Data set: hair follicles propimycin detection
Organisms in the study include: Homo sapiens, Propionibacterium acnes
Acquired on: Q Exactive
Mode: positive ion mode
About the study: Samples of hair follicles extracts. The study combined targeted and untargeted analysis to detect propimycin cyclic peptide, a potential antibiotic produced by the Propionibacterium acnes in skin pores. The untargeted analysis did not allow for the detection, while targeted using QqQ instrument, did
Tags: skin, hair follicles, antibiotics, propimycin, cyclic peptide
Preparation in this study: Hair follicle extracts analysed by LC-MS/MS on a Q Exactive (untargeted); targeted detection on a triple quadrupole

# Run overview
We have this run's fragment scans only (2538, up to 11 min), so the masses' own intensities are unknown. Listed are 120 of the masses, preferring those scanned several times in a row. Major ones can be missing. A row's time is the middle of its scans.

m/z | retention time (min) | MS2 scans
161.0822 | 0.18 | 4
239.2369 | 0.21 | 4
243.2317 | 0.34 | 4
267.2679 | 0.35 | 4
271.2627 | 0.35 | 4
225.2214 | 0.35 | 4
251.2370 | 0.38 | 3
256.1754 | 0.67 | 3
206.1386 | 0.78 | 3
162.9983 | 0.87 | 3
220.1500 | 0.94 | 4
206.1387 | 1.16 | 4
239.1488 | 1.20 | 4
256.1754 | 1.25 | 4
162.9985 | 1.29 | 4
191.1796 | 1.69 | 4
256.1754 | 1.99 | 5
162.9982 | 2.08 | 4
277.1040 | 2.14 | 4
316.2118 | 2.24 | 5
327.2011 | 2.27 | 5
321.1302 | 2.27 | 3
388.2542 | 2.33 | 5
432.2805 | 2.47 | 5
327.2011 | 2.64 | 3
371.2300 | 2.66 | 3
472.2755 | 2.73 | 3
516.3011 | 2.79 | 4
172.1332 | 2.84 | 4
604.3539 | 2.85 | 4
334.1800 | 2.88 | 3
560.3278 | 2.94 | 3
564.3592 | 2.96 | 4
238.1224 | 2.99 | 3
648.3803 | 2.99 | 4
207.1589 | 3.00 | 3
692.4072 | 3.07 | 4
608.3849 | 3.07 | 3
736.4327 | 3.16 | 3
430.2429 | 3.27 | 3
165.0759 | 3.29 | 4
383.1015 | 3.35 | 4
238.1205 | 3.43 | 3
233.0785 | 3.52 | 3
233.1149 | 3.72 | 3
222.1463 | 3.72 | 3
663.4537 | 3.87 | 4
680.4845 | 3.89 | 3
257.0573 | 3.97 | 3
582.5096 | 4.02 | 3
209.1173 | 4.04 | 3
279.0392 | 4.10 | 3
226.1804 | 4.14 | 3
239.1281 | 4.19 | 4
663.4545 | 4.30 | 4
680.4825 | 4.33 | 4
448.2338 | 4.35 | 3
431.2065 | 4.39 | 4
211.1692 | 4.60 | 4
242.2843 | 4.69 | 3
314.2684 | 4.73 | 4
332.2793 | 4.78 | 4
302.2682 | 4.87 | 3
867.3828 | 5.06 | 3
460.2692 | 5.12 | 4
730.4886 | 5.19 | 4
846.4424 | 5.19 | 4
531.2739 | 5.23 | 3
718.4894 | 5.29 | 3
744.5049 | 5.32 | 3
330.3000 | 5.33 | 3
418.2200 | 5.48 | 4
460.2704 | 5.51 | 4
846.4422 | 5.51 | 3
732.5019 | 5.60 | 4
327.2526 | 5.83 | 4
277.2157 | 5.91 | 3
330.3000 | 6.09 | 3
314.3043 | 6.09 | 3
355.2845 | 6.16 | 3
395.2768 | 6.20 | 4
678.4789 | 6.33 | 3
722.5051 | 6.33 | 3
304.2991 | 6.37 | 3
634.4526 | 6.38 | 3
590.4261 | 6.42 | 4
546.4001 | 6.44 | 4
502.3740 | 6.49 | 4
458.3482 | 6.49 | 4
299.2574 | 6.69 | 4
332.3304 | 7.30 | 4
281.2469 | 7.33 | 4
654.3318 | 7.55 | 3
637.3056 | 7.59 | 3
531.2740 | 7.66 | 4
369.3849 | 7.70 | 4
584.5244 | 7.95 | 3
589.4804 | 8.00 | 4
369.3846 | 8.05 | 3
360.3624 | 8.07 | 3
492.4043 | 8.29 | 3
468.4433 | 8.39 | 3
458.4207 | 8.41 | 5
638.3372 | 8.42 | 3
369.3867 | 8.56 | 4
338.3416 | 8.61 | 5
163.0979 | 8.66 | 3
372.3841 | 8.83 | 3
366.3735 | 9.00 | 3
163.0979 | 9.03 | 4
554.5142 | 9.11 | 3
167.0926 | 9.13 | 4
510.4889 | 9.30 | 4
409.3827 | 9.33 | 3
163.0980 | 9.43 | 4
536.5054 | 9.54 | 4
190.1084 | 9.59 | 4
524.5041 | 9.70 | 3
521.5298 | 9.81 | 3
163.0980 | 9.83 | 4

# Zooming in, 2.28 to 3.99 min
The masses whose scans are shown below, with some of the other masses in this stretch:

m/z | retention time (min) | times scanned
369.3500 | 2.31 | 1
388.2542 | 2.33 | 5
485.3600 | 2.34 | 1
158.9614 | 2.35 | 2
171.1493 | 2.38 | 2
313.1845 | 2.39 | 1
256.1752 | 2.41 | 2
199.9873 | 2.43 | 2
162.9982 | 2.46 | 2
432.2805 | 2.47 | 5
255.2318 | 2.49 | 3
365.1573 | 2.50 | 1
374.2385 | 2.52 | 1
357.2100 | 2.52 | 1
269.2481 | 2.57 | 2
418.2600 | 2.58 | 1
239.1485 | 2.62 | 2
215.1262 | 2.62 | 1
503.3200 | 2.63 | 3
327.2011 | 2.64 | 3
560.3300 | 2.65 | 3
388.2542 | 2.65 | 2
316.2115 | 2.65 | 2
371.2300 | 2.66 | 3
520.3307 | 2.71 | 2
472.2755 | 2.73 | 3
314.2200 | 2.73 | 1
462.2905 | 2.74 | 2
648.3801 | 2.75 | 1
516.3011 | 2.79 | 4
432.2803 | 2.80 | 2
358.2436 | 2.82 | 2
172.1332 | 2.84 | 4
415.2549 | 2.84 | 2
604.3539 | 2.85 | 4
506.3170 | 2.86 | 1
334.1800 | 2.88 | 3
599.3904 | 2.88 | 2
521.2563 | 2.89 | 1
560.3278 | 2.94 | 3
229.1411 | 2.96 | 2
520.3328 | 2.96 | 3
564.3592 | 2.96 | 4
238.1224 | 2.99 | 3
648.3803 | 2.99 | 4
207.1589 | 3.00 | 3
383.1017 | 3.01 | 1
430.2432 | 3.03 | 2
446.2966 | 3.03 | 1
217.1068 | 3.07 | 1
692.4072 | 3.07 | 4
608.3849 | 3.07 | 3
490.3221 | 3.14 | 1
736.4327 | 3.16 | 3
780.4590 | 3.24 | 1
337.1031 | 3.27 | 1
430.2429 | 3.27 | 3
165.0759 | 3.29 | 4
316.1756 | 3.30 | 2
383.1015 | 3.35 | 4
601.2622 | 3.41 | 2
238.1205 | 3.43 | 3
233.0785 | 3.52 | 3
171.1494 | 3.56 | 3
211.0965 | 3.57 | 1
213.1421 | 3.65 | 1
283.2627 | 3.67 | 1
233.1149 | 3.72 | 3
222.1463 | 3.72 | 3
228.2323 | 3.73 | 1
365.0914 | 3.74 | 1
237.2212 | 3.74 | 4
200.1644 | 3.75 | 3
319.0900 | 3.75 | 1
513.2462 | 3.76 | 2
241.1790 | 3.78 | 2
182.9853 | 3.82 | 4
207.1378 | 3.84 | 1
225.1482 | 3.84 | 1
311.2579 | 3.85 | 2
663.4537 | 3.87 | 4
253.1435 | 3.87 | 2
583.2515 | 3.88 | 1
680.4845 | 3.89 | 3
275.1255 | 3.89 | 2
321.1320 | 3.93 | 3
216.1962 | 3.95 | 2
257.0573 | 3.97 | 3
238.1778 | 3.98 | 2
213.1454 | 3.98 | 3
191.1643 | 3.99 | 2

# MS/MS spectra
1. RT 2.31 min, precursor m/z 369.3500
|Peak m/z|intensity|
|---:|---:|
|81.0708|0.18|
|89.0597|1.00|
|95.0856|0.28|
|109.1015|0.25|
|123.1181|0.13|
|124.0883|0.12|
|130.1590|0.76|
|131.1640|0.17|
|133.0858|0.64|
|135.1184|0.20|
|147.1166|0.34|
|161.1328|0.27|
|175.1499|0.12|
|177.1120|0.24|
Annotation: Tentative composition C27H45+. Much of the strong signal is not assigned to this ion.

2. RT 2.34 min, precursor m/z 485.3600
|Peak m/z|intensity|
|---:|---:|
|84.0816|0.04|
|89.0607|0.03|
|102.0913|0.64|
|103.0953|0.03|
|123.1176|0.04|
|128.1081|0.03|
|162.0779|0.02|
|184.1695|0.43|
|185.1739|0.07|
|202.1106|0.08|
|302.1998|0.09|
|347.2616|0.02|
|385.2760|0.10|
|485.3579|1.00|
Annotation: Tentatively CC1(C)CC(OC(=O)CCC(=O)OC2CC(C)(C)N(CCO)C(C)(C)C2)CC(C)(C)N1CCO (C26H48N2O6, [M+H]+).
Chance of each structure for C26H48N2O6 [M+H]+: CC1(C)CC(OC(=O)CCC(=O)OC2CC(C)(C)N(CCO)C(C)(C)C2)CC(C)(C)N1CCO, p=0.69; CCON1C(C)(C)CC(OC(=O)CCC(=O)OC2CC(C)(C)N(OCC)C(C)(C)C2)CC1(C)C, p=0.04; something else, p=0.27
Peak formulas, by exact mass: 485.3579 = precursor; 202.1106 = C12H14N2O+•; 184.1695 = C11H22NO+; 102.0913 = C5H12NO+; 84.0816 = C5H10N+

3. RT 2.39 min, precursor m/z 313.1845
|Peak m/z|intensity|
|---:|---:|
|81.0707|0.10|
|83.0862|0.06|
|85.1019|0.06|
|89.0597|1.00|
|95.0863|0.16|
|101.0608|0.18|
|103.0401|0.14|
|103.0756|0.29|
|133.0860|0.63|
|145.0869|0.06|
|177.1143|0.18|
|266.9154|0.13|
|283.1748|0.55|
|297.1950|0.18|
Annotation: Likely formula C13H28O8 ([M+H]+, ion C13H29O8+).
Chance of each structure for C13H28O8 [M+H]+: OCCOCCOCCOCC(O)COCCOCCO (in silico), p=0.13; pentaerythritol ethoxylate (3/4 EO/OH), OCCOCC(COCCO)(COCCO)COCCO, p=0.04; OCCOCCOCCOCOCCOCCOCCO, p=0.03; something else, p=0.80
Peak formulas, by exact mass: 283.1748 = C12H27O7+ (CH2O lost); 133.0860 = C6H13O3+; 103.0756 = C5H11O2+; 95.0863 = C7H11+; 89.0597 = C4H9O2+; 85.1019 = C6H13+; 83.0862 = C6H11+; 81.0707 = C6H9+

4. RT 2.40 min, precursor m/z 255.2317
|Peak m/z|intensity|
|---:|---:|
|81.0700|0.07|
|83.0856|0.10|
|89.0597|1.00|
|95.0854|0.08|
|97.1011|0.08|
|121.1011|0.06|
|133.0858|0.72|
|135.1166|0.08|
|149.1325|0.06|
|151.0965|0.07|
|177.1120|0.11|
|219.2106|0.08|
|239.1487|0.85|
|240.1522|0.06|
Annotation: The ion is C16H31O2+. Much of the strong signal is not assigned to this ion.

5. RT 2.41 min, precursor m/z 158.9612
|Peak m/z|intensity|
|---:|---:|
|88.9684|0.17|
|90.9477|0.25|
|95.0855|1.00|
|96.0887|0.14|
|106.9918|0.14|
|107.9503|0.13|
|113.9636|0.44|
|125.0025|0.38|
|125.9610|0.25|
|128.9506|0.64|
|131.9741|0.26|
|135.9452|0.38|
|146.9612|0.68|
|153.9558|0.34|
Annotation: Reads as inorganic or metal-containing ion.

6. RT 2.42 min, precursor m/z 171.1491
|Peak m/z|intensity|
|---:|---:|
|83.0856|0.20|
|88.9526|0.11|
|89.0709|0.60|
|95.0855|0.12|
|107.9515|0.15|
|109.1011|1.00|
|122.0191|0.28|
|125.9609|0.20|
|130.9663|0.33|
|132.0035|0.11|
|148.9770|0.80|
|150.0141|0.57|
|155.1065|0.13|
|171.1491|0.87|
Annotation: Tentative composition C9H19N2O+.

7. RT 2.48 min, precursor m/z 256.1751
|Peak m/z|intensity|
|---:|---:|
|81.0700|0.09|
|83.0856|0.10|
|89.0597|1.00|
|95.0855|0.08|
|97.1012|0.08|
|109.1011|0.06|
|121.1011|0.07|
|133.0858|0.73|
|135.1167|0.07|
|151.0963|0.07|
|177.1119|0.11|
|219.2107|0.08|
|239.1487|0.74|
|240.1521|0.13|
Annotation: [M+NH4]+ of C10H22O6, probably pentaethylene glycol, OCCOCCOCCOCCOCCO. Likely class: Organooxygen compounds.
Chance of each structure for C10H22O6 [M+NH4]+: pentaethylene glycol, OCCOCCOCCOCCOCCO, p=0.76; something else, p=0.24
Peak formulas, by exact mass: 239.1487 = C10H23O6+ (NH3 lost); 177.1119 = C8H17O4+; 151.0963 = C6H15O4+; 133.0858 = C6H13O3+; 109.1011 = C8H13+; 97.1012 = C7H13+; 95.0855 = C7H11+; 89.0597 = C4H9O2+; 83.0856 = C6H11+; 81.0700 = C6H9+

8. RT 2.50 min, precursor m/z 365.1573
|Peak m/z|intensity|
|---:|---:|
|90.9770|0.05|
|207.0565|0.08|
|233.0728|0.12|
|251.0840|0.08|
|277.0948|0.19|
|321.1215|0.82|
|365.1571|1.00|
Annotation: The ion is C14H30KO8+. This ion alone may not settle the call. Much of the strong signal is not assigned to this ion.

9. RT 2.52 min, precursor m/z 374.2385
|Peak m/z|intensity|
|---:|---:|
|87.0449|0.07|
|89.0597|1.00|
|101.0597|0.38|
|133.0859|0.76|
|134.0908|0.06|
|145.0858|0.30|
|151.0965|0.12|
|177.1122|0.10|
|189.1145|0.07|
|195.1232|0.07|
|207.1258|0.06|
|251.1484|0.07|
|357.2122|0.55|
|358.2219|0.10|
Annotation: Tentatively 1,3-bis[2-[2-(2-hydroxyethoxy)ethoxy]ethoxy]propan-2-ol, OCCOCCOCCOCC(O)COCCOCCOCCO or a related isomer (C15H32O9, [M+NH4]+). Likely class: Glycerolipids.
Chance of each structure for C15H32O9 [M+NH4]+: 1,3-bis[2-[2-(2-hydroxyethoxy)ethoxy]ethoxy]propan-2-ol, OCCOCCOCCOCC(O)COCCOCCOCCO, p=0.32; OCCOCCOCC(COCCOCCO)OCCOCCO, p=0.07; OCCOCCOCCOCCOCCOCCOCC(O)CO, p=0.04; something else, p=0.57
Peak formulas, by exact mass: 357.2122 = C15H33O9+ (NH3 lost); 195.1232 = C8H19O5+; 177.1122 = C8H17O4+; 151.0965 = C6H15O4+; 145.0858 = C7H13O3+; 133.0859 = C6H13O3+; 101.0597 = C5H9O2+; 89.0597 = C4H9O2+; 87.0449 = C4H7O2+

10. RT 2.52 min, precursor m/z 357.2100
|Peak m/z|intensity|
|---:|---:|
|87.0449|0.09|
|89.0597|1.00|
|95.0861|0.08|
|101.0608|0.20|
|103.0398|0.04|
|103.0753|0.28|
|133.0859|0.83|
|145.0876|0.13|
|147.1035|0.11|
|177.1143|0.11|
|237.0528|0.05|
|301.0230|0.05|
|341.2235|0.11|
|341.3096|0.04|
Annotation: Likely formula C15H32O9 ([M+H]+, ion C15H33O9+). This scan alone may not settle the call.
Chance of each structure for C15H32O9 [M+H]+: 1,3-bis[2-[2-(2-hydroxyethoxy)ethoxy]ethoxy]propan-2-ol, OCCOCCOCCOCC(O)COCCOCCOCCO, p=0.08; OCCOCCOCCOCCOCC(O)COCCOCCO (in silico), p=0.05; something else, p=0.87
Peak formulas, by exact mass: 133.0859 = C6H13O3+; 103.0753 = C5H11O2+; 103.0398 = C4H7O3+; 95.0861 = C7H11+; 89.0597 = C4H9O2+; 87.0449 = C4H7O2+

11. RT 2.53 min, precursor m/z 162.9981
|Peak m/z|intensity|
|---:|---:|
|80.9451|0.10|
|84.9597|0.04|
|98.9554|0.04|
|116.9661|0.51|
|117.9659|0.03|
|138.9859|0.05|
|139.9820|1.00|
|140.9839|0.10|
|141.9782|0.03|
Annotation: Reads as inorganic or metal-containing ion.

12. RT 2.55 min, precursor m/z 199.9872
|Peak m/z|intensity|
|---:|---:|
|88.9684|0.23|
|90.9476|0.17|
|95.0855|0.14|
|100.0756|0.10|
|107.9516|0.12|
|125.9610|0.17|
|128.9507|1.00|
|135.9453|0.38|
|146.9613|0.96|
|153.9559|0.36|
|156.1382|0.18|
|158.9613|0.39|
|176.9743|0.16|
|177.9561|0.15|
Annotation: Reads as inorganic or metal-containing ion.

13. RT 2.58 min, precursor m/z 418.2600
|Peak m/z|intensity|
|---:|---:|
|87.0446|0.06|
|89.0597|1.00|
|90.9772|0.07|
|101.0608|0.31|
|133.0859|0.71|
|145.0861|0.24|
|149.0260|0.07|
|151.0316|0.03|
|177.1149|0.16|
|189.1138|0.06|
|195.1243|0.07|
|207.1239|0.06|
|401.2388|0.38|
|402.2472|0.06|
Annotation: By mass alone: 145.0861 C7H13O3+, 89.0597 C4H9O2+, 87.0446 C4H7O2+. Formula: undetermined. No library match.

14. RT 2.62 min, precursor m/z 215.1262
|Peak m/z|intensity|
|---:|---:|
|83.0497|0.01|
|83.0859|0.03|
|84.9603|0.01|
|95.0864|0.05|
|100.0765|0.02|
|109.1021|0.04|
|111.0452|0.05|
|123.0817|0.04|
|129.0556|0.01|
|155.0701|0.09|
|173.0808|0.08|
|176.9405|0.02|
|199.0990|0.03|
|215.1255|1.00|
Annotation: By mass alone: 83.0859 C6H11+. Formula: undetermined. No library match.

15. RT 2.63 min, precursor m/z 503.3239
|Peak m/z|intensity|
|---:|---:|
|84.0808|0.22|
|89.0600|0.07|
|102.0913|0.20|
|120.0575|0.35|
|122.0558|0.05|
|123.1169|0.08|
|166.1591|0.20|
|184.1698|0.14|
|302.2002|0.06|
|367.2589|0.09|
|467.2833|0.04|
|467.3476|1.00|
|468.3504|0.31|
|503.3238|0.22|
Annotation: Losses from the precursor: HCl to 467.3476. By mass alone: 166.1591 C11H20N+, 89.0600 C4H9O2+, 84.0808 C5H10N+. Formula: undetermined. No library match.

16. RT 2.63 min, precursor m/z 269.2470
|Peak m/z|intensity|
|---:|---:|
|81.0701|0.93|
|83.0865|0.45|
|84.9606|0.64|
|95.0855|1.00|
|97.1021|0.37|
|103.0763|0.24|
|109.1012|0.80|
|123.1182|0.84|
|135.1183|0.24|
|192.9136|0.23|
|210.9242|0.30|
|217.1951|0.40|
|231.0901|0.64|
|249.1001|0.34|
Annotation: The ion is C17H33O2+.

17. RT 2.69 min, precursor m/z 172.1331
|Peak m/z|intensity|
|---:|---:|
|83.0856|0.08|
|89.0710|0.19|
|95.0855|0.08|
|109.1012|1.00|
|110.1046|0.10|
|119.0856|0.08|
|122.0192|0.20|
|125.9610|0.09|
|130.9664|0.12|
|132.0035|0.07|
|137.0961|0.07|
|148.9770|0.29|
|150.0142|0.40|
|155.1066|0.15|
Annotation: Likely formula C9H14O2 ([M+NH4]+, ion C9H18NO2+).

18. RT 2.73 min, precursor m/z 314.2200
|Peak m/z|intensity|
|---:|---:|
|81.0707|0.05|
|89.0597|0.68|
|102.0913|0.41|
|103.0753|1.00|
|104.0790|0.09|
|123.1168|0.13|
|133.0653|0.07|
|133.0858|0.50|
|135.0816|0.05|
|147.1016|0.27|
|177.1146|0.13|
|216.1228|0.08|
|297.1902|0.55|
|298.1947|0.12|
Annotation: By mass alone: 89.0597 C4H9O2+. Formula: undetermined. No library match.

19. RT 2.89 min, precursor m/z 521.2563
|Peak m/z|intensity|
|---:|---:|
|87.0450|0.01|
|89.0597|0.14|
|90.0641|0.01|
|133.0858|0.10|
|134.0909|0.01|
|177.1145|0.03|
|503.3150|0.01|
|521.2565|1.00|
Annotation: Likely formula C22H42O12 ([M+Na]+, ion C22H42NaO12+). This ion alone may not settle the call.
Peak formulas, by exact mass: 521.2565 = precursor; 133.0858 = C6H13O3+; 89.0597 = C4H9O2+; 87.0450 = C4H7O2+

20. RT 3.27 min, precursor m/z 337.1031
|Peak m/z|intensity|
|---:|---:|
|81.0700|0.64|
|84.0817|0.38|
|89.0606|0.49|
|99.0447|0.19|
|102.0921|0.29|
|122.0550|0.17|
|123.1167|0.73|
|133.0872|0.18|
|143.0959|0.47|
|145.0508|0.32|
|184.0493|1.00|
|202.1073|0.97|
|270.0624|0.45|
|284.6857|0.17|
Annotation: By mass alone: 102.0921 C5H12NO+, 99.0447 C5H7O2+, 89.0606 C4H9O2+, 81.0700 C6H9+. Formula: undetermined. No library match.

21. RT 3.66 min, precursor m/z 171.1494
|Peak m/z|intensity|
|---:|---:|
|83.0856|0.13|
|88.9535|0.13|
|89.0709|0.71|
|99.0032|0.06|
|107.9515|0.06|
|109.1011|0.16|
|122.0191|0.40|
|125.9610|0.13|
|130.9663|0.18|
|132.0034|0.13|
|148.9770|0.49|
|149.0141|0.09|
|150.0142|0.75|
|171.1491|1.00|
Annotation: Tentative composition C9H19N2O+. This spectrum alone may not be enough to confirm it. Much of the strong signal is not assigned to this ion.

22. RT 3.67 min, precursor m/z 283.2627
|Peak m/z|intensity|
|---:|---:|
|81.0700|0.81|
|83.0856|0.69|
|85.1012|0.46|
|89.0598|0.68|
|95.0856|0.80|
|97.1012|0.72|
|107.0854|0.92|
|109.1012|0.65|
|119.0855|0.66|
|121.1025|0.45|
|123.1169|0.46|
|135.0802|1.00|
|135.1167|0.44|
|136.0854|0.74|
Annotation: The ion is C18H35O2+.
Peak formulas, by exact mass: 119.0855 = C9H11+; 109.1012 = C8H13+; 107.0854 = C8H11+; 97.1012 = C7H13+; 95.0856 = C7H11+; 85.1012 = C6H13+; 83.0856 = C6H11+; 81.0700 = C6H9+

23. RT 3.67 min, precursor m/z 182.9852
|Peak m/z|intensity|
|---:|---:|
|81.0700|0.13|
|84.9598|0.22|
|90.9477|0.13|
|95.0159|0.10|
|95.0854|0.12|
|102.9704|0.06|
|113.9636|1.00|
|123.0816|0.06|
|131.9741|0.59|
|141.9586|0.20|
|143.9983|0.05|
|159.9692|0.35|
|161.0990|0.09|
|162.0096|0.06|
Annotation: Reads as inorganic or metal-containing ion.

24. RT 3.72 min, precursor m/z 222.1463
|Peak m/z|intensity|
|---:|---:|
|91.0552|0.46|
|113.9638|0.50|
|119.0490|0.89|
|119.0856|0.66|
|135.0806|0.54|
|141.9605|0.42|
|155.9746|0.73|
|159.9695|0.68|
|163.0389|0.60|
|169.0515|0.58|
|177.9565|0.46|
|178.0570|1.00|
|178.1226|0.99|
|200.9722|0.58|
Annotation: Formula: undetermined. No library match.

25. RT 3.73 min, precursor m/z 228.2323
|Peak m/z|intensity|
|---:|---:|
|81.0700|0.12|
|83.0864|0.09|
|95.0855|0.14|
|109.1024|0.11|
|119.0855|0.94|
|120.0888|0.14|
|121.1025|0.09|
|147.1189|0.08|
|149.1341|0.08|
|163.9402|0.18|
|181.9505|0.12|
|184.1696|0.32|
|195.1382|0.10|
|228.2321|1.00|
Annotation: Likely formula C14H29NO ([M+H]+, ion C14H30NO+).

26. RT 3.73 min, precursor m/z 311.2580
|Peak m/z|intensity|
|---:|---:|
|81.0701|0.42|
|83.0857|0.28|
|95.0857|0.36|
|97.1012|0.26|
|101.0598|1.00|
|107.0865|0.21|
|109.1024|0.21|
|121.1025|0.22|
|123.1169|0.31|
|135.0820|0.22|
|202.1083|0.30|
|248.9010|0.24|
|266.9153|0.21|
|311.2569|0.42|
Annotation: The ion is C19H35O3+.
Chance of each structure for C19H34O3 [M+H]+: S-Methoprene, COC(C)(C)CCCC(C)CC=CC(C)=CC(=O)OC(C)C, p=0.07; 2-hydroxyheptadeca-3,16-dienyl acetate, C=CCCCCCCCCCCCC=CC(O)COC(C)=O, p=0.03; something else, p=0.90
Peak formulas, by exact mass: 311.2569 = precursor; 107.0865 = C8H11+; 101.0598 = C5H9O2+; 97.1012 = C7H13+; 95.0857 = C7H11+; 83.0857 = C6H11+; 81.0701 = C6H9+

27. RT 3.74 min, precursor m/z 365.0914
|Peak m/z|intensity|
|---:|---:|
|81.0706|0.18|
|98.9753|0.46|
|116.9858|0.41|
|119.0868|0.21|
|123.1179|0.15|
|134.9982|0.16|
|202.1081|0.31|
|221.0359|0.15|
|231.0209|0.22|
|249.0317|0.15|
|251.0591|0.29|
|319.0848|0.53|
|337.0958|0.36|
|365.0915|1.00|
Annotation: Losses from the precursor: CO to 337.0958, CH2O2 to 319.0848. Candidate ion formulas, none certain: C15H17N4O5S+ 0.57. Top candidate: [M+H]+ of C15H16N4O5S. Under C15H17N4O5S+: assigned ions: 337.0958 C14H17N4O4S+, 319.0848 C14H15N4O3S+, 251.0591 C10H11N4O2S+, 249.0317 C11H9N2O3S+, 231.0209 C11H7N2O2S+, 98.9753 H3O4S+, 81.0706 C6H9+. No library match.

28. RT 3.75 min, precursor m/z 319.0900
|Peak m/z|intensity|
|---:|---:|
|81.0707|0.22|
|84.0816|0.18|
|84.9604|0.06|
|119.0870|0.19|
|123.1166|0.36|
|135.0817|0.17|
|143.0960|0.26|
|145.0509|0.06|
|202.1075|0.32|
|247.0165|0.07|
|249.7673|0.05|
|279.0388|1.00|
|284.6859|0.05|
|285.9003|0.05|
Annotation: By mass alone: 84.0816 C5H10N+, 81.0707 C6H9+. Formula: undetermined. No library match.

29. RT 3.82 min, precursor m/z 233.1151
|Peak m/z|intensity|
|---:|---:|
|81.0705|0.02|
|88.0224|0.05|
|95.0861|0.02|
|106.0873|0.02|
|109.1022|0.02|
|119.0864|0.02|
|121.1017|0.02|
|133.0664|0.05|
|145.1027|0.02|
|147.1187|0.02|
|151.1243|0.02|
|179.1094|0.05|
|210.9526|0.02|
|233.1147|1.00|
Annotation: By mass alone: 119.0864 C9H11+, 95.0861 C7H11+, 81.0705 C6H9+. Formula: undetermined. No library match.

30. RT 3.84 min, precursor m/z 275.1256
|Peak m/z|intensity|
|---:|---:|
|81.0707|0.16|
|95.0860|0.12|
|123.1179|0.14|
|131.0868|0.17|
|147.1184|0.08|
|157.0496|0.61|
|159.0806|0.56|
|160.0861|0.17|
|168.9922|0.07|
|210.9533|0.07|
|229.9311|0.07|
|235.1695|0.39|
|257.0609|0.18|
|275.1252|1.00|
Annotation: The ion is C14H20NaO4+. This ion alone may not settle the call.

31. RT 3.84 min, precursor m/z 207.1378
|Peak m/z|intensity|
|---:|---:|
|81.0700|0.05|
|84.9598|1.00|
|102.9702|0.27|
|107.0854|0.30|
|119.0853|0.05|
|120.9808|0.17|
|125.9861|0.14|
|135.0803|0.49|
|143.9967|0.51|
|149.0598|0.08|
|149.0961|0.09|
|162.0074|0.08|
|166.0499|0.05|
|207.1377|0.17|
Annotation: Likely formula C13H18O2 ([M+H]+, ion C13H19O2+). Much of the strong signal is not assigned to this ion.

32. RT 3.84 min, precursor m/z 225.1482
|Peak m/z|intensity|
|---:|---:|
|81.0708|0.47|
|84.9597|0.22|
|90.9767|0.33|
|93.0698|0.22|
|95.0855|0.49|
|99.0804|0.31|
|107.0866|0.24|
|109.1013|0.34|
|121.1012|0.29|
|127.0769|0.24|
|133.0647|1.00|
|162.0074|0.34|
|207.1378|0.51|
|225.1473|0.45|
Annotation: Likely formula C13H20O3 ([M+H]+, ion C13H21O3+).

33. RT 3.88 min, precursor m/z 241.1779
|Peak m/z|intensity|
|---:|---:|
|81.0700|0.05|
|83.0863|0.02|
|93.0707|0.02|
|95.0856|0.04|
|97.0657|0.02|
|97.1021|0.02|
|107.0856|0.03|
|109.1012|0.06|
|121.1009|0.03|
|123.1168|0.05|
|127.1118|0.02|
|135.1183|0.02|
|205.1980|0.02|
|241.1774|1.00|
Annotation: By mass alone: 127.1118 C8H15O+, 109.1012 C8H13+, 107.0856 C8H11+, 95.0856 C7H11+. Formula: undetermined. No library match.

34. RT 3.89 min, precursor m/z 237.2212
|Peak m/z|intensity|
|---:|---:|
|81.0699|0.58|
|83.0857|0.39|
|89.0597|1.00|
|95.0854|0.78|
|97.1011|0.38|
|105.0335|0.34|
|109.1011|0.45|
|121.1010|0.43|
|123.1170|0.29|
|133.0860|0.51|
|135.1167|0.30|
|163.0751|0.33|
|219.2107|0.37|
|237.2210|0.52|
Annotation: The ion is C16H29O+.
Peak formulas, by exact mass: 237.2210 = precursor; 219.2107 = C16H27+ (H2O lost); 109.1011 = C8H13+; 97.1011 = C7H13+; 95.0854 = C7H11+; 83.0857 = C6H11+; 81.0699 = C6H9+

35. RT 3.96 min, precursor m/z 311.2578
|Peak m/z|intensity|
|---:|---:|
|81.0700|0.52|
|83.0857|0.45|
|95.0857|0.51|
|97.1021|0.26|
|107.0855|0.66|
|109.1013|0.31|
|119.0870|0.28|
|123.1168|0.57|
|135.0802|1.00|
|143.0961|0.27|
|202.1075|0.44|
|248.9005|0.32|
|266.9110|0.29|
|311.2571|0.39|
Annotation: By mass alone: 109.1013 C8H13+, 107.0855 C8H11+, 97.1021 C7H13+, 95.0857 C7H11+, 83.0857 C6H11+, 81.0700 C6H9+. Formula: undetermined. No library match.

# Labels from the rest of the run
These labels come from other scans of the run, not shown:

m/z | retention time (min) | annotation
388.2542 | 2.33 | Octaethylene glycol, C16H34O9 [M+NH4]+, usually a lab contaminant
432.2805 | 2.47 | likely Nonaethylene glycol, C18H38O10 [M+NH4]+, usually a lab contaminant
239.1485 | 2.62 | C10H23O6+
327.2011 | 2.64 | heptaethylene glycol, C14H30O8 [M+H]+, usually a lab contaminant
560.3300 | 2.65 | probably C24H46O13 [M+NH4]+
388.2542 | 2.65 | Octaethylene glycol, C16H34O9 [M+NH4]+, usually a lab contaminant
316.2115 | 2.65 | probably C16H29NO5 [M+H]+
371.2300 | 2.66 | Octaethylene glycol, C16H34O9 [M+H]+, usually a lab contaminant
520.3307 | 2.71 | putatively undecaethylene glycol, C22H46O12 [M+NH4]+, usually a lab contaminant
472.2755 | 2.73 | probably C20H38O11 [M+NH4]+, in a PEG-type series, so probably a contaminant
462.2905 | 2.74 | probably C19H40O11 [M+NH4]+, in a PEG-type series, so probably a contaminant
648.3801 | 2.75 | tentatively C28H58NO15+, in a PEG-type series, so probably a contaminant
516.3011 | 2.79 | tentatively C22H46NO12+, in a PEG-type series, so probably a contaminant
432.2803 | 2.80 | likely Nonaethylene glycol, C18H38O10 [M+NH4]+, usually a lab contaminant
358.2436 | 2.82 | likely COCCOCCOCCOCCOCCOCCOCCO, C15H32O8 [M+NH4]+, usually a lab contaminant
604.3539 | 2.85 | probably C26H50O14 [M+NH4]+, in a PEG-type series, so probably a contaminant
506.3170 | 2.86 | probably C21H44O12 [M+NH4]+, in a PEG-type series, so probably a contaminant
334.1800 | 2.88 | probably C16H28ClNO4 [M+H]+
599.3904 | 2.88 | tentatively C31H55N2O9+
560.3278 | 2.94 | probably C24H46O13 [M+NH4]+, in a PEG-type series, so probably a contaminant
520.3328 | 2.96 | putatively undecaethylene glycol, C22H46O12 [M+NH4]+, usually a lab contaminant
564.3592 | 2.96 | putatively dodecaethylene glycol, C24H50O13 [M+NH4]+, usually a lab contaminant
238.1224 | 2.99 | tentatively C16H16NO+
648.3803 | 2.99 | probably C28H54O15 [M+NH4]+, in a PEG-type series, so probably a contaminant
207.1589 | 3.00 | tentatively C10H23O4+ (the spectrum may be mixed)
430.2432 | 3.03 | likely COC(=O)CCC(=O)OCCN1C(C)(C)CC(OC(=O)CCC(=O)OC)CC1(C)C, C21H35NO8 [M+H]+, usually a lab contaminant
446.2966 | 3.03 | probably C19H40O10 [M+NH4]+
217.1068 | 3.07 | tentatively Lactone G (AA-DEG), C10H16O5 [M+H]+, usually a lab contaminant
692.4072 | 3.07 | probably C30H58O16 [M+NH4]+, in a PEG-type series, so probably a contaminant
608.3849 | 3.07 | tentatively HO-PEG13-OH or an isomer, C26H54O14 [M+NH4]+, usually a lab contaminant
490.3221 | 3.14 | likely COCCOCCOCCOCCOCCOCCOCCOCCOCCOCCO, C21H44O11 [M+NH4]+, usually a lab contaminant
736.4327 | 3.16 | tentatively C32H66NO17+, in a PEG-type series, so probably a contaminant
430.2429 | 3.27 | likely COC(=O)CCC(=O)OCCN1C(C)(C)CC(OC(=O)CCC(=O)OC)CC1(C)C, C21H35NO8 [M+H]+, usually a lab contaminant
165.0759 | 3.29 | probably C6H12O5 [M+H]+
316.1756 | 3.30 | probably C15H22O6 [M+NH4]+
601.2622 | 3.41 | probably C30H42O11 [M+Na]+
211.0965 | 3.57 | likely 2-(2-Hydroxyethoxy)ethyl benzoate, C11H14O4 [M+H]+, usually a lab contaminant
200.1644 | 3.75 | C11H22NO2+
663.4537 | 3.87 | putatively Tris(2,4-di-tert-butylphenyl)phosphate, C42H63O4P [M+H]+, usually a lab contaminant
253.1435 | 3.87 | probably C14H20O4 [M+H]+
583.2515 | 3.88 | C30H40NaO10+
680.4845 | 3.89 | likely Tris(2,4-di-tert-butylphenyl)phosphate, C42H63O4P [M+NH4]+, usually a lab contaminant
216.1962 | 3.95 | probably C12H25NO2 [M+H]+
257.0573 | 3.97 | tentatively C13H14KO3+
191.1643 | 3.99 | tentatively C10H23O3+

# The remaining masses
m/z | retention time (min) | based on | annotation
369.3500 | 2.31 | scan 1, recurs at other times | tentatively C27H45+ (the spectrum may be mixed) (perhaps background, or a peak's tail)
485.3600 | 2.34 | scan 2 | tentatively CC1(C)CC(OC(=O)CCC(=O)OC2CC(C)(C)N(CCO)C(C)(C)C2)CC(C)(C)N1CCO, C26H48N2O6 [M+H]+, usually a lab contaminant
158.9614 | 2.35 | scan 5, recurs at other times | probably an inorganic or metal-containing ion (perhaps background, or a peak's tail)
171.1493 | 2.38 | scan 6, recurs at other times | tentatively C9H19N2O+ (perhaps background, or a peak's tail)
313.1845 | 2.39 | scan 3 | probably C13H28O8 [M+H]+
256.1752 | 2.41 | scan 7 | likely pentaethylene glycol, C10H22O6 [M+NH4]+, usually a lab contaminant
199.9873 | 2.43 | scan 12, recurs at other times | probably an inorganic or metal-containing ion (perhaps background, or a peak's tail)
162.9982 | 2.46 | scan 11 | probably an inorganic or metal-containing ion
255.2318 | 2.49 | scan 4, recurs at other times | probably C16H31O2+ (the spectrum may be mixed) (perhaps background, or a peak's tail)
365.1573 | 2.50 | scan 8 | probably C14H30KO8+ (the spectrum may be mixed)
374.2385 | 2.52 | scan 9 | tentatively 1,3-bis[2-[2-(2-hydroxyethoxy)ethoxy]ethoxy]propan-2-ol or an isomer, C15H32O9 [M+NH4]+, usually a lab contaminant
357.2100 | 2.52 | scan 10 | probably C15H32O9 [M+H]+
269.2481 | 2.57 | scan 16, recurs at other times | probably C17H33O2+ (perhaps background, or a peak's tail)
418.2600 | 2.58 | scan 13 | unassigned
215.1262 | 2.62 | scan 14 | unassigned
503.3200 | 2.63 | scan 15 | unassigned
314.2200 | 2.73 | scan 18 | unassigned
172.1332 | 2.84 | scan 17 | probably C9H14O2 [M+NH4]+
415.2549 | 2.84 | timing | probably [M+H]+ of the molecule that gives 432.2803 (likely Nonaethylene glycol), usually a lab contaminant
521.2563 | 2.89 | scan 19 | probably C22H42O12 [M+Na]+
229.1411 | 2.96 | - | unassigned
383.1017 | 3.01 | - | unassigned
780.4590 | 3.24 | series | probably an ethoxylated polymer, in a series with steps of C2H4O
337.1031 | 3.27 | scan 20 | unassigned
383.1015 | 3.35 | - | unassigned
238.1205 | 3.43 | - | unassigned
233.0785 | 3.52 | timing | probably [M+Na]+ of the molecule that gives 211.0965 (likely 2-(2-Hydroxyethoxy)ethyl benzoate), usually a lab contaminant
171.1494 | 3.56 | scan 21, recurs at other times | tentatively C9H19N2O+ (the spectrum may be mixed) (perhaps background, or a peak's tail)
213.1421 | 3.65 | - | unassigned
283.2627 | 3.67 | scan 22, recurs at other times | C18H35O2+ (perhaps background, or a peak's tail)
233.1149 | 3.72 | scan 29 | unassigned
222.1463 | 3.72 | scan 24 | unassigned
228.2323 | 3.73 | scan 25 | probably C14H29NO [M+H]+
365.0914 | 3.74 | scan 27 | unassigned
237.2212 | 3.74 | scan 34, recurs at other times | C16H29O+ (perhaps background, or a peak's tail)
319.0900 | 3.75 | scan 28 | unassigned
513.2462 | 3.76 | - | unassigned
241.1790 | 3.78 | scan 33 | unassigned
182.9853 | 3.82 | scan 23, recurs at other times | probably an inorganic or metal-containing ion (perhaps background, or a peak's tail)
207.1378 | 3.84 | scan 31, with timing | probably [M+H-H2O]+ of the molecule that gives 225.1482 (C13H20O3)
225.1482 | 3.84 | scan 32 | probably C13H20O3 [M+H]+
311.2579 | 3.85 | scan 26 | C19H35O3+
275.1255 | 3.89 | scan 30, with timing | probably [M+Na]+ of the molecule that gives 253.1435 (C14H20O4)
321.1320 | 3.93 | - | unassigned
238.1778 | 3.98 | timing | probably [M+Na]+ of the molecule that gives 216.1962 (C12H25NO2)
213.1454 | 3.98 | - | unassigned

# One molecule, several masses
- At 2.80 min, 2 masses probably come from one molecule, likely Nonaethylene glycol (C18H38O10), usually a lab contaminant: 432.2803 [M+NH4]+ and 415.2549 [M+H]+.
- At 3.57 min, 2 masses probably come from one molecule, likely 2-(2-Hydroxyethoxy)ethyl benzoate (C11H14O4), usually a lab contaminant: 211.0965 [M+H]+ and 233.0785 [M+Na]+.
- At 3.84 min, 2 masses probably come from one molecule, C13H20O3: 225.1482 [M+H]+ and 207.1378 [M+H-H2O]+.
- At 3.87 min, 2 masses probably come from one molecule, C14H20O4: 253.1435 [M+H]+ and 275.1255 [M+Na]+.
- At 3.95 min, 2 masses probably come from one molecule, C12H25NO2: 216.1962 [M+H]+ and 238.1778 [M+Na]+.